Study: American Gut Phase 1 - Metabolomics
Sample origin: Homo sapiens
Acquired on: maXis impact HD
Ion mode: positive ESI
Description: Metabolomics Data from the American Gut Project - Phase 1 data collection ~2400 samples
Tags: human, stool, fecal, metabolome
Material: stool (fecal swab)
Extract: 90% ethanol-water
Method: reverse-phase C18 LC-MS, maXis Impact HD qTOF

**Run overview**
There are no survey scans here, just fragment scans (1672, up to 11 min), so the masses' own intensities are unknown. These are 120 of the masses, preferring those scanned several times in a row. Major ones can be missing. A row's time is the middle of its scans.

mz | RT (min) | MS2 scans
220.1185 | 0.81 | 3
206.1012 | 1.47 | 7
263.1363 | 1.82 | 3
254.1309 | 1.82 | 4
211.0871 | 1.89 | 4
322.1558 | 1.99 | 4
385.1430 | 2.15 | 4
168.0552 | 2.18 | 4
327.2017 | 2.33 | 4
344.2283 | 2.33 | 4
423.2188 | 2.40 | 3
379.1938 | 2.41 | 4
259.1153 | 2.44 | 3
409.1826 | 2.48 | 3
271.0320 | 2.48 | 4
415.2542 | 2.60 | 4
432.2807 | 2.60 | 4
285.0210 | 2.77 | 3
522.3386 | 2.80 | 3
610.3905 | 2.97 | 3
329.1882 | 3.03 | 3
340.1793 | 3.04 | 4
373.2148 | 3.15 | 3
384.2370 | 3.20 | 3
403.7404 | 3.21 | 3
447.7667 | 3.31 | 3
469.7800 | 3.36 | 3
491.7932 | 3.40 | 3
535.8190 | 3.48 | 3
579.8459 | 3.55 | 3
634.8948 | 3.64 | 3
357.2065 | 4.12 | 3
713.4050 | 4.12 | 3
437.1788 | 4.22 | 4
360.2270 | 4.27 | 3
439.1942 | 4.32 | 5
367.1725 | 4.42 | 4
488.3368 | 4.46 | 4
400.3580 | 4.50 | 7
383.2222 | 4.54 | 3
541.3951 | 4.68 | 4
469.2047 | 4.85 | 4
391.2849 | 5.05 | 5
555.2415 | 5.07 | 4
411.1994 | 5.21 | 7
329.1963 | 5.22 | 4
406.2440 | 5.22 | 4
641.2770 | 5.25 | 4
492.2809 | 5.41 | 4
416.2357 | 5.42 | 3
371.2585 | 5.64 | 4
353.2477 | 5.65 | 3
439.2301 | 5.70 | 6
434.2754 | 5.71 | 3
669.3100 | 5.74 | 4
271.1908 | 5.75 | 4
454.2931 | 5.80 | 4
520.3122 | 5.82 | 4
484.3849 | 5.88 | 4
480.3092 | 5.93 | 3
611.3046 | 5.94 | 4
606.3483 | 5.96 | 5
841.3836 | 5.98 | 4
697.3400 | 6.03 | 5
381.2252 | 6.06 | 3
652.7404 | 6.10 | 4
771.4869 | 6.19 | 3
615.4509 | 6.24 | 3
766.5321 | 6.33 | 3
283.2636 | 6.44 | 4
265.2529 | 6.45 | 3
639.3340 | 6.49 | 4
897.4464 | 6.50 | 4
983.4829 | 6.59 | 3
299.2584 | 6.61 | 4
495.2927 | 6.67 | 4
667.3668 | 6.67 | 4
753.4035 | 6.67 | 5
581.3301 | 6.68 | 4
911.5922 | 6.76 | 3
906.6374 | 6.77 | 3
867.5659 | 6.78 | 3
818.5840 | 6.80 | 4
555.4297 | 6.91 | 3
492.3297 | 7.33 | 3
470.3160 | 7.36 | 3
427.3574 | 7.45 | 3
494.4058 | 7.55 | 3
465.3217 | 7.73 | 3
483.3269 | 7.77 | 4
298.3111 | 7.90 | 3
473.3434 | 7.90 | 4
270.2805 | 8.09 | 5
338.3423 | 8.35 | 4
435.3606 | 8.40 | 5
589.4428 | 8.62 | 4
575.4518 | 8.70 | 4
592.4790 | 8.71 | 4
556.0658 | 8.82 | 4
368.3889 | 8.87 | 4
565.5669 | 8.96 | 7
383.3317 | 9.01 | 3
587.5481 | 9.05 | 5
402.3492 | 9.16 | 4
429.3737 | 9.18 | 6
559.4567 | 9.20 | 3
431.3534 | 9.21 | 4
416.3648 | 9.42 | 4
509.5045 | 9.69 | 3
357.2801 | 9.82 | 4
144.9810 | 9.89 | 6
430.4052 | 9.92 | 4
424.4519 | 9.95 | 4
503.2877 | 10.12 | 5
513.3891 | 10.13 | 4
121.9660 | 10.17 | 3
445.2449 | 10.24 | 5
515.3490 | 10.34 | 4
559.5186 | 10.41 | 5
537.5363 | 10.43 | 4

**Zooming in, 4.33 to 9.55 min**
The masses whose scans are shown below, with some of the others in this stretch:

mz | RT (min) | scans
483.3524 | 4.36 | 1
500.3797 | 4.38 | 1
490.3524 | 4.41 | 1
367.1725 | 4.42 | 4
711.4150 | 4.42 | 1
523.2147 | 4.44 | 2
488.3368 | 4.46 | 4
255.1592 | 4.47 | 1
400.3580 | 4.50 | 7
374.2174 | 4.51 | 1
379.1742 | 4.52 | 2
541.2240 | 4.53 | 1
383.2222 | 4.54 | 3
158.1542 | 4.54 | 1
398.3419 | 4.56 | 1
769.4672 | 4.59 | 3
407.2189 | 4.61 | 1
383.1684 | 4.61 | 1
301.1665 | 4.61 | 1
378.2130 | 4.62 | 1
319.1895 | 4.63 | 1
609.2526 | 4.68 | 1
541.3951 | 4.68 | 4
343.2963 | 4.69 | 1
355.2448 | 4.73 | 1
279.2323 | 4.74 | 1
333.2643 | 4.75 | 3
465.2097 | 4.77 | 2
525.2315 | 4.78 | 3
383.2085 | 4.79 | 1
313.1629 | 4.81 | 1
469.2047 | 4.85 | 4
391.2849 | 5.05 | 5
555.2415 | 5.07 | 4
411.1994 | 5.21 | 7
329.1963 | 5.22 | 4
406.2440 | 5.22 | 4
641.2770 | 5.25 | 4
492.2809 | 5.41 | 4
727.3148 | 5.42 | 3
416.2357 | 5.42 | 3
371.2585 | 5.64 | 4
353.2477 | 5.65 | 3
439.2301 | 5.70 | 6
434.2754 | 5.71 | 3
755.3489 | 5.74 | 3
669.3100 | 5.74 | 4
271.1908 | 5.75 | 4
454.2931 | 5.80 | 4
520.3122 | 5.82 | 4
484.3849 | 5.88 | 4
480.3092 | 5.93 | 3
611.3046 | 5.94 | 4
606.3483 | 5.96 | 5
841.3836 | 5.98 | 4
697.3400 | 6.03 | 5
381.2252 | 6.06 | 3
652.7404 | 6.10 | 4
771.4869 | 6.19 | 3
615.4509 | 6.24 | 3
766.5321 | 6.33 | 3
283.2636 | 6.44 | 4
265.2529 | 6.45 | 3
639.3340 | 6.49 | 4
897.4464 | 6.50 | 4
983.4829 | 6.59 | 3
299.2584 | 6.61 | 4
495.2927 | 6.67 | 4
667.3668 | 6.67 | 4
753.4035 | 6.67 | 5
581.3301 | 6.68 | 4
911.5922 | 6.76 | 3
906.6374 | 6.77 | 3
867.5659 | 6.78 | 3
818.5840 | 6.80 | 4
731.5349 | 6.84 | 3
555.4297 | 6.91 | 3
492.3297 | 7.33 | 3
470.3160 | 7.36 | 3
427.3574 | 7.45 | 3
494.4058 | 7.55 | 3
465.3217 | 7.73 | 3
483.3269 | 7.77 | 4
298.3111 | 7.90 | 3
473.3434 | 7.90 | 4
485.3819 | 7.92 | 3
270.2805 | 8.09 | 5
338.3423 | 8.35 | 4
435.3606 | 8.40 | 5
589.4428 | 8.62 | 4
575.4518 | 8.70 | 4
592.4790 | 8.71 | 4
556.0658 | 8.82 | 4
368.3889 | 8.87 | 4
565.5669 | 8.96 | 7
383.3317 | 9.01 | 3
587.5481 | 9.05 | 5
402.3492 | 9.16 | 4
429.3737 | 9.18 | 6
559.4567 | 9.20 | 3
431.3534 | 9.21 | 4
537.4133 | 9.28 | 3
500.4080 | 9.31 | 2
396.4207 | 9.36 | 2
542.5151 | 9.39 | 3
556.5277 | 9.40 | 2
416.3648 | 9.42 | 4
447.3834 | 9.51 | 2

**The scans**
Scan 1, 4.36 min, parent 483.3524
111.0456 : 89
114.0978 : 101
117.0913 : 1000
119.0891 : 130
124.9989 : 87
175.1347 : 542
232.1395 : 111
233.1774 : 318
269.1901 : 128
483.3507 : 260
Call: [M+H]+ of C24H50O9, probably PPG (8), CC(O)COC(C)COC(C)COC(C)COC(C)COC(C)COC(C)COC(C)CO.

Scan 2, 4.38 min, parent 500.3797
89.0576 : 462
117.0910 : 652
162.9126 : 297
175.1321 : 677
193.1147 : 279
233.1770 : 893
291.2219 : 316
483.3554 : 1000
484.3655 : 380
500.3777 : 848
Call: Appears at about the same time as scan 1, and the two masses fit one molecule, C24H50O9, as [M+H]+ there and [M+NH4]+ here. That would make the ion C24H54NO9+.

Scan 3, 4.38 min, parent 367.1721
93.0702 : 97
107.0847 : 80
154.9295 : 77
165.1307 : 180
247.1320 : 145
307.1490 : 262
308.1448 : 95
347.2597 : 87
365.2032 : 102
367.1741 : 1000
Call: Precursor loses C2H4O2 to 307.1490. Tentative composition C17H28NaO7+. This scan alone may not settle the call.

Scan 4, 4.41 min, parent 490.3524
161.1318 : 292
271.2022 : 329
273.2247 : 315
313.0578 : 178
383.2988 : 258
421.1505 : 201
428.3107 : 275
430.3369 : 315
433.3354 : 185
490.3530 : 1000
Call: Tentative composition C29H48NO5+. This scan alone may not settle the call. Some main peaks are unassigned, so the spectrum may be mixed.

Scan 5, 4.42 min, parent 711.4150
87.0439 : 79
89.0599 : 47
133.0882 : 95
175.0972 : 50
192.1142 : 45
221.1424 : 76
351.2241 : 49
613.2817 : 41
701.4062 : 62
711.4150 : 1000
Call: Tentative composition C32H64NaO15+. Another ion of the same compound would help confirm this.

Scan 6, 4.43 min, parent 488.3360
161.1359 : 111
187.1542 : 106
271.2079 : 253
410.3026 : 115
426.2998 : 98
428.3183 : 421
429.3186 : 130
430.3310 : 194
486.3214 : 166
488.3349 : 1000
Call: The ion is C29H46NO5+. This scan alone may not settle the call.

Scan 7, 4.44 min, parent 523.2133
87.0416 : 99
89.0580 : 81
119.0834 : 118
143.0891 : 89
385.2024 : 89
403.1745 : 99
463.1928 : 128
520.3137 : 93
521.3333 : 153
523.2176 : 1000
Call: Precursor loses C2H4O2 to 463.1928. Tentative composition C24H36NaO11+. This scan alone may not settle the call.

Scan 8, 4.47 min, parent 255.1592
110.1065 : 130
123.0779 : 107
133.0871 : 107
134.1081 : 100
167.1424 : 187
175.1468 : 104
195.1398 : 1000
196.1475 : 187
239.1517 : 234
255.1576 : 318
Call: Tentative composition C14H23O4+. This scan alone may not settle the call.

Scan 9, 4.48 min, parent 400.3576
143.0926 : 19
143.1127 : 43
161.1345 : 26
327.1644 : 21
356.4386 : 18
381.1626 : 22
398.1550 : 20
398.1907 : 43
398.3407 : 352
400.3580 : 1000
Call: The ion is C27H46NO+. This scan alone may not settle the call.

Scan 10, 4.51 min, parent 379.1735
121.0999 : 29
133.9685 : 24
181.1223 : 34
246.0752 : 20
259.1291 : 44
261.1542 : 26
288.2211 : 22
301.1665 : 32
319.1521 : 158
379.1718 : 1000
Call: Precursor loses C2H4O2 to 319.1521. The ion is C18H28NaO7+. This scan alone may not settle the call.

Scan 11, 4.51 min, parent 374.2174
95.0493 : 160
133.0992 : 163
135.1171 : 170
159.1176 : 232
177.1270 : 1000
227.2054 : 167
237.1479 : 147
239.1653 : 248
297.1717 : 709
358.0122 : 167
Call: The ion is C18H32NO7+. This scan alone may not settle the call.

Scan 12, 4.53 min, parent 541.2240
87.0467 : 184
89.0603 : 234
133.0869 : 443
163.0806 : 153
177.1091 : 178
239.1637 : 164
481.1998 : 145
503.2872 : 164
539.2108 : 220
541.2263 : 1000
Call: Precursor loses C2H4O2 to 481.1998. Fragments with one fitting formula: 89.0603 C4H9O2+. Often a marker: 89.0603 (polyethylene glycol unit); isomers are possible. No confident formula. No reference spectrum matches.

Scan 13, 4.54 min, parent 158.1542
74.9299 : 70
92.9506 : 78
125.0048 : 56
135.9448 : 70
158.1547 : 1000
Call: Tentative composition C9H20NO+.

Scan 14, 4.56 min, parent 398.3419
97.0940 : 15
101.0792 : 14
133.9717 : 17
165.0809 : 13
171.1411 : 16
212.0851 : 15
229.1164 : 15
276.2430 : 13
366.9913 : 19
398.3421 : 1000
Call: Tentative composition C27H44NO+. This scan alone may not settle the call.

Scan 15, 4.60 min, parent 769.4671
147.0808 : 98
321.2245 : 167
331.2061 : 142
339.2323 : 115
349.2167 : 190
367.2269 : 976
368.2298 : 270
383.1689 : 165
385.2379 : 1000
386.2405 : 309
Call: Tentative composition C48H65O8+.

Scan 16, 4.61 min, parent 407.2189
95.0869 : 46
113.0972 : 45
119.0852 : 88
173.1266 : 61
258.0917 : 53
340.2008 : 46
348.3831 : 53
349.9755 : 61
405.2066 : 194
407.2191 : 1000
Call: Tentative composition C24H32NaO4+. This scan alone may not settle the call.

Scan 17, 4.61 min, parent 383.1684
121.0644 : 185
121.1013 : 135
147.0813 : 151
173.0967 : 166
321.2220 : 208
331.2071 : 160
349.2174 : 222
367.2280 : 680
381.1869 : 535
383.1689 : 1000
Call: C17H28NaO8+; most likely C17H28O8 as [M+Na]+. No structure assigned.

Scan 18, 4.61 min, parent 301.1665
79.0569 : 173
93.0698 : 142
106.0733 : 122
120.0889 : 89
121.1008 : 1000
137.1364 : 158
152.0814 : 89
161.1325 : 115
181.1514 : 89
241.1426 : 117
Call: Tentative composition C16H21N4O2+.
Chance of each structure for C16H20N4O2 [M+H]+:
Cn1c(=O)c2[nH]c(C34CC5CC(CC3C5)C4)nc2n(C)c1=O 21%
O=C(NC1CCOC2(CCCC2)C1)c1cccc2n[nH]nc12 13%
O=C(NC1COC2(CCCCC2)C1)c1cccn2cnnc12 6%
O=C(Nc1cnn2cccnc12)C1CCC2COCCC2C1 6%
Cn1c(=O)c2[nH]c(C34CC5CC(C3)C(C5)C4)nc2n(C)c1=O 4%
other 50%

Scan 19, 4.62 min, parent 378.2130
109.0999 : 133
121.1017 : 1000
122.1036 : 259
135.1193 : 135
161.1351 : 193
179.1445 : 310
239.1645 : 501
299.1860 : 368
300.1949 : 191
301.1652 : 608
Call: Comes out with scan 17, and together they fit one molecule, C17H28O8, as [M+Na]+ there and [M+NH4]+ here. That would make the ion C17H32NO8+.
Chance of each structure for C17H28O8 [M+NH4]+:
C=CC(C)(CCC=C(C)C(=O)OC)OC1OC(CO)C(O)C(O)C1O 10%
other 90%

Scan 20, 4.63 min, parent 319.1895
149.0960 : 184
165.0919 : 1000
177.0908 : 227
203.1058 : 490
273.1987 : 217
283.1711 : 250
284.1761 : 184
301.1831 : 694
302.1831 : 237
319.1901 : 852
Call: The ion is C19H27O4+.

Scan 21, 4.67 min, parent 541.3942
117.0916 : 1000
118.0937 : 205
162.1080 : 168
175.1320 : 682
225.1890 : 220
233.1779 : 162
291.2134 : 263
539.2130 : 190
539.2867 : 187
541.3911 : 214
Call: [M+H]+ of C27H56O10, probably PPG (9), CC(O)COC(C)COC(C)COC(C)COC(C)COC(C)COC(C)COC(C)COC(C)CO.

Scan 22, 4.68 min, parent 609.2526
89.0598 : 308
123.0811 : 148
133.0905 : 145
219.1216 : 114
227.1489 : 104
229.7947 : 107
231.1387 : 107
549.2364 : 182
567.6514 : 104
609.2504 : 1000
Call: Fragments with one fitting formula: 123.0811 C8H11O+, 89.0598 C4H9O2+. Often a marker: 89.0598 (polyethylene glycol unit); isomers are possible. No confident formula. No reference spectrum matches.

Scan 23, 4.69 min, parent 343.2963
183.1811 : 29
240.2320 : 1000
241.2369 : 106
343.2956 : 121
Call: The ion is C19H39N2O3+. This scan alone may not settle the call.

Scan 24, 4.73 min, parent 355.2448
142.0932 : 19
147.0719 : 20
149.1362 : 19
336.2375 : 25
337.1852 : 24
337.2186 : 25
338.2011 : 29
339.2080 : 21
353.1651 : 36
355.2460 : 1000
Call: The ion is C18H36NaO5+. Another ion of the same compound would help confirm this.

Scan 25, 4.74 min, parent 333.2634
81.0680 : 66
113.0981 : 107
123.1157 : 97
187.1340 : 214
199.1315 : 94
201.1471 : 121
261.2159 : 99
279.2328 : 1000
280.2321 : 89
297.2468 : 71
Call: C18H37O5+; most likely C18H36O5 as [M+H]+. No structure assigned.

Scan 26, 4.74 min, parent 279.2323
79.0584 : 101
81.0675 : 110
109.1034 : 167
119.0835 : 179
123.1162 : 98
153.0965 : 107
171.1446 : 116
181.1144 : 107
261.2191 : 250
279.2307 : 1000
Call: The ion is C18H31O2+.

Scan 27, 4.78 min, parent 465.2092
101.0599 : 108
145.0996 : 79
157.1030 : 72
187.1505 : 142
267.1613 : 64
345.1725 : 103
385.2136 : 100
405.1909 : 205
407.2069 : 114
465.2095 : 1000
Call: Tentative composition C22H34NaO9+. This scan alone may not settle the call.

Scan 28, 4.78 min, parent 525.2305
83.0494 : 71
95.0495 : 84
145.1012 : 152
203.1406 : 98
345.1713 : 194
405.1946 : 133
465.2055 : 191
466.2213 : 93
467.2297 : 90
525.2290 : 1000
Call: Tentative composition C24H38NaO11+. This scan alone may not settle the call.

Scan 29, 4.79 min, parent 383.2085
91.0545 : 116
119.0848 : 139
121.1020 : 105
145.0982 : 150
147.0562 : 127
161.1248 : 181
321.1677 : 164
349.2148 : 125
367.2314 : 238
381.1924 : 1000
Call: Fragments with one fitting formula: 119.0848 C9H11+, 91.0545 C7H7+. No confident formula. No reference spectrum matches.

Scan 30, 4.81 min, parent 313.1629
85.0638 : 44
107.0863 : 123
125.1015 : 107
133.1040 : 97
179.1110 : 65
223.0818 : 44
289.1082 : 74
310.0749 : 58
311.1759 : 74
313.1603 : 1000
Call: Tentative composition C14H26NaO6+. Another ion of the same compound would help confirm this.

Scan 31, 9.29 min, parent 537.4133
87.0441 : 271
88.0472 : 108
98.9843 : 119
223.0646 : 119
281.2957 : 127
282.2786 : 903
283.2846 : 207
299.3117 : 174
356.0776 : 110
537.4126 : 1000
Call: Tentative composition C30H58NaO6+. Another ion of the same compound would help confirm this.

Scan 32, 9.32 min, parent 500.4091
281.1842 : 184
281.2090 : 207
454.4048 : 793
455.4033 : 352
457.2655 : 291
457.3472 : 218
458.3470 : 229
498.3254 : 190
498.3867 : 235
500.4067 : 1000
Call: Precursor loses CH2O2 to 454.4048. Tentative composition C32H54NO3+. This scan alone may not settle the call. Some main peaks are unassigned, so the spectrum may be mixed.

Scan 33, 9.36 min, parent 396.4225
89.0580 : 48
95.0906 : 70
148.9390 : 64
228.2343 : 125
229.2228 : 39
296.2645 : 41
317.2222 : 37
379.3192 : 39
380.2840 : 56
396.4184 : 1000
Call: Tentative composition C26H54NO+. This scan alone may not settle the call.

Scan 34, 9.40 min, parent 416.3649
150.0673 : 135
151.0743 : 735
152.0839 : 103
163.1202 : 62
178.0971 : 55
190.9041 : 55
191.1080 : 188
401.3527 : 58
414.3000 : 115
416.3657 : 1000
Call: No confident formula. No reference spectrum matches.

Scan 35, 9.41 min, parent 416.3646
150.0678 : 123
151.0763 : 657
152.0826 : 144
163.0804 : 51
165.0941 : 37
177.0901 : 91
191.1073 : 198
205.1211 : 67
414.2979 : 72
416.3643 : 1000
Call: Formula candidates: C24H51NO2P+, score 0.10. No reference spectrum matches.

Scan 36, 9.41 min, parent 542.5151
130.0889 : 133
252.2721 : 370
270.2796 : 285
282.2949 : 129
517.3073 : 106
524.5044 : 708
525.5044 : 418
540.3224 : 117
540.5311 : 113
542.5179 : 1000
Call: Precursor loses H2O to 524.5044. No confident formula. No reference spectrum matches.

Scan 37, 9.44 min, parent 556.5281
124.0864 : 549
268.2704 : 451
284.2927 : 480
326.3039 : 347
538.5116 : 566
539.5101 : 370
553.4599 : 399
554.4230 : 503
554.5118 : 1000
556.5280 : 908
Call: Tentative composition C34H70NO4+. Some main peaks are unassigned, so the spectrum may be mixed.

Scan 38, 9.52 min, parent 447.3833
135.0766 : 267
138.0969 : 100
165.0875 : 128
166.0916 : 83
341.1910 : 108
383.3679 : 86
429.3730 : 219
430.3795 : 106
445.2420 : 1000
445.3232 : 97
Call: Precursor loses H2O to 429.3730. C29H51O3+; most likely C29H50O3 as [M+H]+. No structure assigned. Some main peaks are unassigned, so the spectrum may be mixed.

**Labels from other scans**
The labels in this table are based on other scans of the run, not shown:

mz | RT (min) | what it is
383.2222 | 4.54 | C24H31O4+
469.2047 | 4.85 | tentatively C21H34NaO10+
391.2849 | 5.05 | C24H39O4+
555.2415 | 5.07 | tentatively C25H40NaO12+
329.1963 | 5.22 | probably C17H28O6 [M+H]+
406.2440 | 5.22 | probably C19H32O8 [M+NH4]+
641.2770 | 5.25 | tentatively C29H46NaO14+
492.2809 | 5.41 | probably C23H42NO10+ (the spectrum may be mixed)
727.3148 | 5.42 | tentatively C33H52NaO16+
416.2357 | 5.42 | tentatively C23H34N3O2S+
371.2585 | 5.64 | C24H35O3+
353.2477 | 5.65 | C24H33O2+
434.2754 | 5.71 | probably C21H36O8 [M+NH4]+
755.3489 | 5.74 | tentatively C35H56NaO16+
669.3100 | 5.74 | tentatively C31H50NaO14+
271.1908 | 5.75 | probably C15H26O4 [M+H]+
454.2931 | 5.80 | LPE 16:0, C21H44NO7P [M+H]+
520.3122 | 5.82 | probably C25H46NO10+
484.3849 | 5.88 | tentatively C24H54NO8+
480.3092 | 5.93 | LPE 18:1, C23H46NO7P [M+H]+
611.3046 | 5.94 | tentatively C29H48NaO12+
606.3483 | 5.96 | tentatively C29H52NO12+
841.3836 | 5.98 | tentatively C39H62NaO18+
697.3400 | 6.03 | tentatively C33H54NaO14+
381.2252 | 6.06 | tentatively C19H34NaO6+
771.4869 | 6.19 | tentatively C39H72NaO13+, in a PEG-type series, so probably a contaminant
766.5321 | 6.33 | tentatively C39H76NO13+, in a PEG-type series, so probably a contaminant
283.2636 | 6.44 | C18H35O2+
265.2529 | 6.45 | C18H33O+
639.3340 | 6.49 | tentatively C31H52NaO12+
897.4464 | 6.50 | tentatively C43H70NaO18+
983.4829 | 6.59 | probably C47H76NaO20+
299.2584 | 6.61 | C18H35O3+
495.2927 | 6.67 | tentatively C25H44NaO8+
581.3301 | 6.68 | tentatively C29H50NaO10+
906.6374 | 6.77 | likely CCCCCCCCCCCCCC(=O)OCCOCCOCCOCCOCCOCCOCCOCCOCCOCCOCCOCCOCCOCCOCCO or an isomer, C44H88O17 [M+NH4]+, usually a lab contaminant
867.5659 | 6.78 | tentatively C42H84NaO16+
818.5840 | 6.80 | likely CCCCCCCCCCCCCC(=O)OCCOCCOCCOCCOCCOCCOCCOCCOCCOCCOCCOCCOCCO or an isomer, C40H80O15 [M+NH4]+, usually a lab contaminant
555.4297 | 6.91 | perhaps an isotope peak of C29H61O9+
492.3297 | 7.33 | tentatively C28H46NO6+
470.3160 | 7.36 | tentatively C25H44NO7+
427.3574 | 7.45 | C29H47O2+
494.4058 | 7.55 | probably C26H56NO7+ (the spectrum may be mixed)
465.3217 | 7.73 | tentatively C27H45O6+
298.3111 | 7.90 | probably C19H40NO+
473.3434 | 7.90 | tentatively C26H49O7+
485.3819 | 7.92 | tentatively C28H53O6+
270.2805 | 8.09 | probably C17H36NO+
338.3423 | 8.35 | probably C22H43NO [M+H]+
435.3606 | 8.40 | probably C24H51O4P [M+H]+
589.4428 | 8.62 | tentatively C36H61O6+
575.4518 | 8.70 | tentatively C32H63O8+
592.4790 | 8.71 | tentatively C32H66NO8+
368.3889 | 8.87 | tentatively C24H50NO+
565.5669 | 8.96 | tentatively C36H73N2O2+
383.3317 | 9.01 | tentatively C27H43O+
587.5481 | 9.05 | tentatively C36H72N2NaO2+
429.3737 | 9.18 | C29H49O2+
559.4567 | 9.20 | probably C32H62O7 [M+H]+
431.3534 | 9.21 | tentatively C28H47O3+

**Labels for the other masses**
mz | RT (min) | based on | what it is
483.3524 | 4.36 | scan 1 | likely PPG (8), C24H50O9 [M+H]+, usually a lab contaminant
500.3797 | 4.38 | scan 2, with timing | probably [M+NH4]+ of the molecule that gives 483.3524 (likely PPG (8)), usually a lab contaminant
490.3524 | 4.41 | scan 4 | tentatively C29H48NO5+ (the spectrum may be mixed)
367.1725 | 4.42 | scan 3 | tentatively C17H28NaO7+
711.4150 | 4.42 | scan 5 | tentatively C32H64NaO15+
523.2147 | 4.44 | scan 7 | tentatively C24H36NaO11+
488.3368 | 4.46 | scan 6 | probably C29H46NO5+
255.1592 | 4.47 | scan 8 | tentatively C14H23O4+
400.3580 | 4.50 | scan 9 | probably C27H46NO+
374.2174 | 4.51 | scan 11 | probably C18H32NO7+
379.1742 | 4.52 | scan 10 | probably C18H28NaO7+
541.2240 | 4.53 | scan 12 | not assigned
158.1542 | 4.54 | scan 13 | tentatively C9H20NO+
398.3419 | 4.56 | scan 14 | tentatively C27H44NO+
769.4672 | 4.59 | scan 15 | tentatively C48H65O8+
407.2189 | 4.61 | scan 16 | tentatively C24H32NaO4+
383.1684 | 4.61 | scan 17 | probably C17H28O8 [M+Na]+
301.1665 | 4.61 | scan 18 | tentatively C16H21N4O2+
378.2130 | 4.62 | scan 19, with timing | probably [M+NH4]+ of the molecule that gives 383.1684 (C17H28O8)
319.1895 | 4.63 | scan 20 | probably C19H27O4+
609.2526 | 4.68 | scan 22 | not assigned
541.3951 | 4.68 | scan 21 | likely PPG (9), C27H56O10 [M+H]+, usually a lab contaminant
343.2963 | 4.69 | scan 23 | probably C19H39N2O3+
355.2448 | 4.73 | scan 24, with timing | probably [M+Na]+ of the molecule that gives 333.2643 (C18H36O5)
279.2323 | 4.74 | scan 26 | probably C18H31O2+
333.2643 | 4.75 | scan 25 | probably C18H36O5 [M+H]+
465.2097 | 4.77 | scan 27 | tentatively C22H34NaO9+
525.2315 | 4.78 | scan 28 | tentatively C24H38NaO11+
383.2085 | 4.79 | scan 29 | not assigned
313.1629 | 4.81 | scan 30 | tentatively C14H26NaO6+
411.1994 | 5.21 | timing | probably [M+Na]+ of the molecule that gives 406.2440 (C19H32O8)
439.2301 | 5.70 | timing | probably [M+Na]+ of the molecule that gives 434.2754 (C21H36O8)
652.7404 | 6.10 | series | probably an ethoxylated polymer, one of a series with steps of C2H4O
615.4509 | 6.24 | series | probably an ethoxylated polymer, one of a series with steps of C2H4O
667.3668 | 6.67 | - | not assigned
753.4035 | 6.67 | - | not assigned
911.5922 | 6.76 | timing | probably [M+Na]+ of the molecule that gives 906.6374 (C44H88O17), usually a lab contaminant
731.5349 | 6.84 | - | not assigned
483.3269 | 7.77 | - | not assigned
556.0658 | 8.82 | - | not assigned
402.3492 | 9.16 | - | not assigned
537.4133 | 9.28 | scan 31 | tentatively C30H58NaO6+
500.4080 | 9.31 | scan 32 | tentatively C32H54NO3+ (the spectrum may be mixed)
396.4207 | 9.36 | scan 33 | tentatively C26H54NO+
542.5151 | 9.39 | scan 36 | not assigned
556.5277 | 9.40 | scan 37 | tentatively C34H70NO4+ (the spectrum may be mixed)
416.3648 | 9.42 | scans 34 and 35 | not assigned
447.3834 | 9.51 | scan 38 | probably C29H50O3 [M+H]+ (the spectrum may be mixed)

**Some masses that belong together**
- At 4.36 min, 2 masses probably come from one molecule, likely PPG (8) (C24H50O9), usually a lab contaminant: 483.3524 [M+H]+ and 500.3797 [M+NH4]+.
- At 4.61 min, 2 masses probably come from one molecule, C17H28O8: 383.1684 [M+Na]+ and 378.2130 [M+NH4]+.
- At 4.75 min, 2 masses probably come from one molecule, C18H36O5: 333.2643 [M+H]+ and 355.2448 [M+Na]+.
- At 5.22 min, 2 masses probably come from one molecule, C19H32O8: 406.2440 [M+NH4]+ and 411.1994 [M+Na]+.
- At 5.71 min, 2 masses probably come from one molecule, C21H36O8: 434.2754 [M+NH4]+ and 439.2301 [M+Na]+.
- At 6.77 min, 2 masses probably come from one molecule, likely CCCCCCCCCCCCCC(=O)OCCOCCOCCOCCOCCOCCOCCOCCOCCOCCOCCOCCOCCOCCOCCO or an isomer (C44H88O17), usually a lab contaminant: 906.6374 [M+NH4]+ and 911.5922 [M+Na]+.